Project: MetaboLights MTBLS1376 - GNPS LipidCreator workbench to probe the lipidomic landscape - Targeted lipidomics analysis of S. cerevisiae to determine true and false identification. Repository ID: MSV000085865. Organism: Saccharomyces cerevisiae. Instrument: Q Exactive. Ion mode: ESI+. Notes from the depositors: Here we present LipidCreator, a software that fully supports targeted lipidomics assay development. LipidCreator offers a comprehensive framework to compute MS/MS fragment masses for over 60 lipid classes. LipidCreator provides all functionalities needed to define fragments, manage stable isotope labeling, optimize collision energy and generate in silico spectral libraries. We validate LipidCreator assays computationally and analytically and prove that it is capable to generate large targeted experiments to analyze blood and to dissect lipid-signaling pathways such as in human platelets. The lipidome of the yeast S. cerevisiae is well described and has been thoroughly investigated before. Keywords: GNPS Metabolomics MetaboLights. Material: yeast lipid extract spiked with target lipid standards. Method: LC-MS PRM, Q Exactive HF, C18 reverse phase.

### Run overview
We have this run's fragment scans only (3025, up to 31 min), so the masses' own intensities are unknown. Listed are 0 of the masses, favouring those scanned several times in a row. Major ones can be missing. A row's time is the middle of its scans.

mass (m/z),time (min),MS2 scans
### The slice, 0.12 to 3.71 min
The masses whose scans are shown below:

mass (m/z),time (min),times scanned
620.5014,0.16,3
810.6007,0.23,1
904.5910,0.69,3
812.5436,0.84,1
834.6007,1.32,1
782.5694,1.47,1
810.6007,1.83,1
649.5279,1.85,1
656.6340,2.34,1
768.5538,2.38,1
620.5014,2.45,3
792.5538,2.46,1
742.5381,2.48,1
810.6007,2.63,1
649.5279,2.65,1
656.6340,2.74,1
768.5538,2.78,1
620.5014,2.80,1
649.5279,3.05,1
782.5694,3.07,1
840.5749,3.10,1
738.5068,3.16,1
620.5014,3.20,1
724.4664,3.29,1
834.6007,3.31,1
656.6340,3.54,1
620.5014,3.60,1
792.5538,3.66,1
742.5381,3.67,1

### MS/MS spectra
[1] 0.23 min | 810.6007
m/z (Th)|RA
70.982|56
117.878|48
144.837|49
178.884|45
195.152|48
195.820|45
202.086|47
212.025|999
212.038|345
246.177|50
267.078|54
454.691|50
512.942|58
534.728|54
Probably PC 38:4, C46H84NO8P, as [M+H]+. Confidence 0.74.
Annotated peaks: 267.078 C13H16O4P+; 202.086 C12H12NO2+

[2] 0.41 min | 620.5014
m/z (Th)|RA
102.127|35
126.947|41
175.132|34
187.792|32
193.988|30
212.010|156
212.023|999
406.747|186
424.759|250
Ranked ion formulas (unconfirmed): C34H71NO6P+, score 0.37.

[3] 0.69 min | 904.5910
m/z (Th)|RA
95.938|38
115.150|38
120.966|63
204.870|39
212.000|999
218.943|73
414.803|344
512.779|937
Ion formula probably C47H87NO13P+. Much of the strong signal is not assigned to this ion.

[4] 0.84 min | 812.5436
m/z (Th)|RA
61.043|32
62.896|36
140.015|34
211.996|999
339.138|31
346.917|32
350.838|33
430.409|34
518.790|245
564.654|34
Ion formula probably C44H79NO10P+. Confidence 0.57.
Annotated peaks: 211.996 C4H7NO7P+

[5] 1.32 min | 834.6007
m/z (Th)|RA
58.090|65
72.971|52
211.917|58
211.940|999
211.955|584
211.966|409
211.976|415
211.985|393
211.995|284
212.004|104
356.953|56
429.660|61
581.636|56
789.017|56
Ion formula probably C48H85NO8P+. Much of the strong signal is not assigned to this ion.

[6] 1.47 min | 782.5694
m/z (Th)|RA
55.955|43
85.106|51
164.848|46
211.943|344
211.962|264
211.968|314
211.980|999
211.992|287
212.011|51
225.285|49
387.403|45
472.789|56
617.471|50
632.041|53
Ion formula probably C44H81NO8P+. Much of the strong signal is not assigned to this ion.

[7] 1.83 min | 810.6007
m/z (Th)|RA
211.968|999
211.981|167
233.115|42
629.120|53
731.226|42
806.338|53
Ion formula probably C46H85NO8P+. Much of the strong signal is not assigned to this ion.

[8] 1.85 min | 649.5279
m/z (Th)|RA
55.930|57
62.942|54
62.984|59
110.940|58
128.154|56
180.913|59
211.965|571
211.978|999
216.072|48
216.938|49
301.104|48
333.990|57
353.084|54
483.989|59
Reads as inorganic or metal-containing ion. Confidence 0.65.

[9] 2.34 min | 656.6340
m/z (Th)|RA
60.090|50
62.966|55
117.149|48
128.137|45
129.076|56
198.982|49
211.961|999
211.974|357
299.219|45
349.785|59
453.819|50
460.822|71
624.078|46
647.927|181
Reads as inorganic or metal-containing ion. Confidence 0.65.

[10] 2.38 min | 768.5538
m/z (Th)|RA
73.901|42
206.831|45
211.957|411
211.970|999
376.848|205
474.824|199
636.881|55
Ion formula probably C43H79NO8P+. A better scan would help confirm this.

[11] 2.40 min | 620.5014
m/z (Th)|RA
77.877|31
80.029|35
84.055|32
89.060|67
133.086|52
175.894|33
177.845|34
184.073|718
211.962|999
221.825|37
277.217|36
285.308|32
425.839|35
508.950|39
Small ions: 133.086 C6H13O3+, 89.060 C4H9O2+.

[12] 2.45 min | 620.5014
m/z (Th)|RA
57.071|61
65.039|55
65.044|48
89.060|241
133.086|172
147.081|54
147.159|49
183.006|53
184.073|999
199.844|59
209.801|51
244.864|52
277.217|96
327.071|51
A weak lead: CerP 34:0;O2, C34H70NO6P, [M+H]+. Confidence 0.61.
Annotated peaks: 277.217 C18H29O2+; 183.006 C4H8O6P+; 147.081 C10H11O+; 65.039 C5H5+; 57.071 C4H9+

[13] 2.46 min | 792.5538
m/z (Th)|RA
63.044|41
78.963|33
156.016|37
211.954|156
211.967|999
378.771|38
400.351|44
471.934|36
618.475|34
Ion formula probably C45H79NO8P+. Much of the strong signal is not assigned to this ion.

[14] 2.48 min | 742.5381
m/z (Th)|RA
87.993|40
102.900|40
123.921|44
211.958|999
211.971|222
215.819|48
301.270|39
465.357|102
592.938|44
Ion formula probably C41H77NO8P+.

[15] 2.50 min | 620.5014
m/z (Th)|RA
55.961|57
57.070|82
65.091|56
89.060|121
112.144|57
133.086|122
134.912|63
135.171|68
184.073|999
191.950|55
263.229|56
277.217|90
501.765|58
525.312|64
A weak lead: LPC O-26:1, C34H70NO6P, [M+H]+. This spectrum alone may not be enough to confirm it. Confidence 0.57.
Annotated peaks: 277.217 C18H29O2+; 57.070 C4H9+

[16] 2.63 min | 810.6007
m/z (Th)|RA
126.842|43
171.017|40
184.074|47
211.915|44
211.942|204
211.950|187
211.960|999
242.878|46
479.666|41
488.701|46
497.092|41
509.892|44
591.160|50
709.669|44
Ion formula probably C46H85NO8P+.

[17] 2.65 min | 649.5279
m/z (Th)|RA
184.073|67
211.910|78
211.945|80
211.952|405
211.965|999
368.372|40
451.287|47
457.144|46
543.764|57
Ion formula probably C35H74N2O6P+. Much of the strong signal is not assigned to this ion.

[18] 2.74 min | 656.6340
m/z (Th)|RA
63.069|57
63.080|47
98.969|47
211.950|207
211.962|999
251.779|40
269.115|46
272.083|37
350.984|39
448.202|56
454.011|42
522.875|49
Reads as inorganic or metal-containing ion. Confidence 0.65.

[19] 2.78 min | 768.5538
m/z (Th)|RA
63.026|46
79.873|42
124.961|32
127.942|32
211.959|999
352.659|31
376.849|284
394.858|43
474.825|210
Ion formula probably C43H79NO8P+. A better scan would help confirm this. Confidence 0.71.
Annotated peaks: 211.959 C3H3NO8P+

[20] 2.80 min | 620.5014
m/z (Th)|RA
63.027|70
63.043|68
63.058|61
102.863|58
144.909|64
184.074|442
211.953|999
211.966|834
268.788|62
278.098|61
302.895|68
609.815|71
Ion formula probably C34H71NO6P+. Much of the strong signal is not assigned to this ion.

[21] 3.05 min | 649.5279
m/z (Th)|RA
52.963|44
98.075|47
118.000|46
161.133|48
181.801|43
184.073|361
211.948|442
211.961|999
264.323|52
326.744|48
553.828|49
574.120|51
Ion formula probably C35H74N2O6P+.

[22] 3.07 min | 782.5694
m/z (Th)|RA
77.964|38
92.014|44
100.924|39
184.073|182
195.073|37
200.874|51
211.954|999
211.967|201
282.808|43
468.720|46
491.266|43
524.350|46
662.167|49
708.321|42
Ion formula probably C44H81NO8P+. Much of the strong signal is not assigned to this ion.

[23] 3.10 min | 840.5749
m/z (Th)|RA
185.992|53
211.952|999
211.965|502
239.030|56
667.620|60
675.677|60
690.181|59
Ion formula probably C46H83NO10P+. Much of the strong signal is not assigned to this ion.

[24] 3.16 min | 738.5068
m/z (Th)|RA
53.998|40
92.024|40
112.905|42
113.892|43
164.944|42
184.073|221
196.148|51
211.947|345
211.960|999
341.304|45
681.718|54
Ion formula probably C41H73NO8P+.
Annotated peaks: 211.960 C3H3NO8P+; 53.998 C2NO+

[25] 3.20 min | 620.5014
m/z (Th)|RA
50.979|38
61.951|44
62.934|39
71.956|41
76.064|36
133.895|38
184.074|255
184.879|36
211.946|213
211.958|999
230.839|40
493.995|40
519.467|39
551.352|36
Ion formula probably C34H71NO6P+. A better scan would help confirm this. Much of the strong signal is not assigned to this ion.

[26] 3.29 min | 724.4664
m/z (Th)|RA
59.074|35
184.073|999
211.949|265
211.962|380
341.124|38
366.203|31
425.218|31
Ranked ion formulas (unconfirmed): C36H70NO11S+, score 0.08.

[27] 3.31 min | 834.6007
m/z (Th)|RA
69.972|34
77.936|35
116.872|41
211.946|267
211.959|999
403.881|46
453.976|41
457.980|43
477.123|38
Ion formula probably C48H85NO8P+. Confidence 0.69.
Annotated peaks: 211.959 C3H3NO8P+

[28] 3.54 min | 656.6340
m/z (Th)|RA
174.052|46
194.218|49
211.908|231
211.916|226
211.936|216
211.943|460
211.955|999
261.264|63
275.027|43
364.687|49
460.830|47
Reads as inorganic or metal-containing ion. Confidence 0.65.

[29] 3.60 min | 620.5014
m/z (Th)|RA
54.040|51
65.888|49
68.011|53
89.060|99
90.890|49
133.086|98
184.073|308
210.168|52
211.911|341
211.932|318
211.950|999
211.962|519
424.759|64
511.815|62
Ion formula probably C34H71NO6P+. A better scan would help confirm this. Much of the strong signal is not assigned to this ion.

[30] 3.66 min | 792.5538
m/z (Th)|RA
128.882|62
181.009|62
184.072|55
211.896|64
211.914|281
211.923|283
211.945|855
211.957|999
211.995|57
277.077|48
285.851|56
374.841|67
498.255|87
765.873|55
Ion formula probably C45H79NO8P+. Much of the strong signal is not assigned to this ion.

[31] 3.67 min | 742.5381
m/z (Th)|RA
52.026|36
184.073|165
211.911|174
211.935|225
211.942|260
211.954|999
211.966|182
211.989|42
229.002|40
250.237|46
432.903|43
Ion formula probably C41H77NO8P+. A better scan would help confirm this. Much of the strong signal is not assigned to this ion.

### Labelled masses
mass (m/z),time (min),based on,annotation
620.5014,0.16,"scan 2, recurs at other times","unknown (perhaps background, or a peak's tail)"
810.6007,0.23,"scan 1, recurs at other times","likely PC 38:4, C46H84NO8P [M+H]+ (perhaps background, or a peak's tail)"
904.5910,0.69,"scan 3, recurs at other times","tentatively C47H87NO13P+ (the spectrum may be mixed) (perhaps background, or a peak's tail)"
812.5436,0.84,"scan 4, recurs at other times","tentatively C44H79NO10P+ (perhaps background, or a peak's tail)"
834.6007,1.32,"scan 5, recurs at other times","tentatively C48H85NO8P+ (the spectrum may be mixed) (perhaps background, or a peak's tail)"
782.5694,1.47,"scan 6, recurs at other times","tentatively C44H81NO8P+ (the spectrum may be mixed) (perhaps background, or a peak's tail)"
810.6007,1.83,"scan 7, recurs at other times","tentatively C46H85NO8P+ (the spectrum may be mixed) (perhaps background, or a peak's tail)"
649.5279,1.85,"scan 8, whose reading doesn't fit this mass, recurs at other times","unknown (perhaps background, or a peak's tail)"
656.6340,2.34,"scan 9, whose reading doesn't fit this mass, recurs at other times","unknown (perhaps background, or a peak's tail)"
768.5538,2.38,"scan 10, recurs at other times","tentatively C43H79NO8P+ (perhaps background, or a peak's tail)"
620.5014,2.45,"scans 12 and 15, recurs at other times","tentatively CerP 34:0;O2, C34H70NO6P [M+H]+ (perhaps background, or a peak's tail)"
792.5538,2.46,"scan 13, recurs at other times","tentatively C45H79NO8P+ (the spectrum may be mixed) (perhaps background, or a peak's tail)"
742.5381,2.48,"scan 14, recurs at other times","tentatively C41H77NO8P+ (perhaps background, or a peak's tail)"
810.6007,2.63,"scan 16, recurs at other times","tentatively C46H85NO8P+ (perhaps background, or a peak's tail)"
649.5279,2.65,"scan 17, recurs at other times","tentatively C35H74N2O6P+ (the spectrum may be mixed) (perhaps background, or a peak's tail)"
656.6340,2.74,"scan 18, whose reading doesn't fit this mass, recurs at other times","unknown (perhaps background, or a peak's tail)"
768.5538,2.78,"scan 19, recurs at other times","tentatively C43H79NO8P+ (perhaps background, or a peak's tail)"
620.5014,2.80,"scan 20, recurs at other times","tentatively C34H71NO6P+ (the spectrum may be mixed) (perhaps background, or a peak's tail)"
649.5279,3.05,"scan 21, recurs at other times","tentatively C35H74N2O6P+ (perhaps background, or a peak's tail)"
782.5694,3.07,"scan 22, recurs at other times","tentatively C44H81NO8P+ (the spectrum may be mixed) (perhaps background, or a peak's tail)"
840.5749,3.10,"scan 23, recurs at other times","tentatively C46H83NO10P+ (the spectrum may be mixed) (perhaps background, or a peak's tail)"
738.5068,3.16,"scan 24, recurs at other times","tentatively C41H73NO8P+ (perhaps background, or a peak's tail)"
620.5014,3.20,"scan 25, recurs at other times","tentatively C34H71NO6P+ (the spectrum may be mixed) (perhaps background, or a peak's tail)"
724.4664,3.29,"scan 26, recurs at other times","unknown (perhaps background, or a peak's tail)"
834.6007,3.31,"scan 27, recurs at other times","tentatively C48H85NO8P+ (perhaps background, or a peak's tail)"
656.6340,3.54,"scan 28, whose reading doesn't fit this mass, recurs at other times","unknown (perhaps background, or a peak's tail)"
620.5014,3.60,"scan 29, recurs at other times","tentatively C34H71NO6P+ (the spectrum may be mixed) (perhaps background, or a peak's tail)"
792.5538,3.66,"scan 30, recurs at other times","tentatively C45H79NO8P+ (the spectrum may be mixed) (perhaps background, or a peak's tail)"
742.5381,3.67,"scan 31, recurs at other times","tentatively C41H77NO8P+ (the spectrum may be mixed) (perhaps background, or a peak's tail)"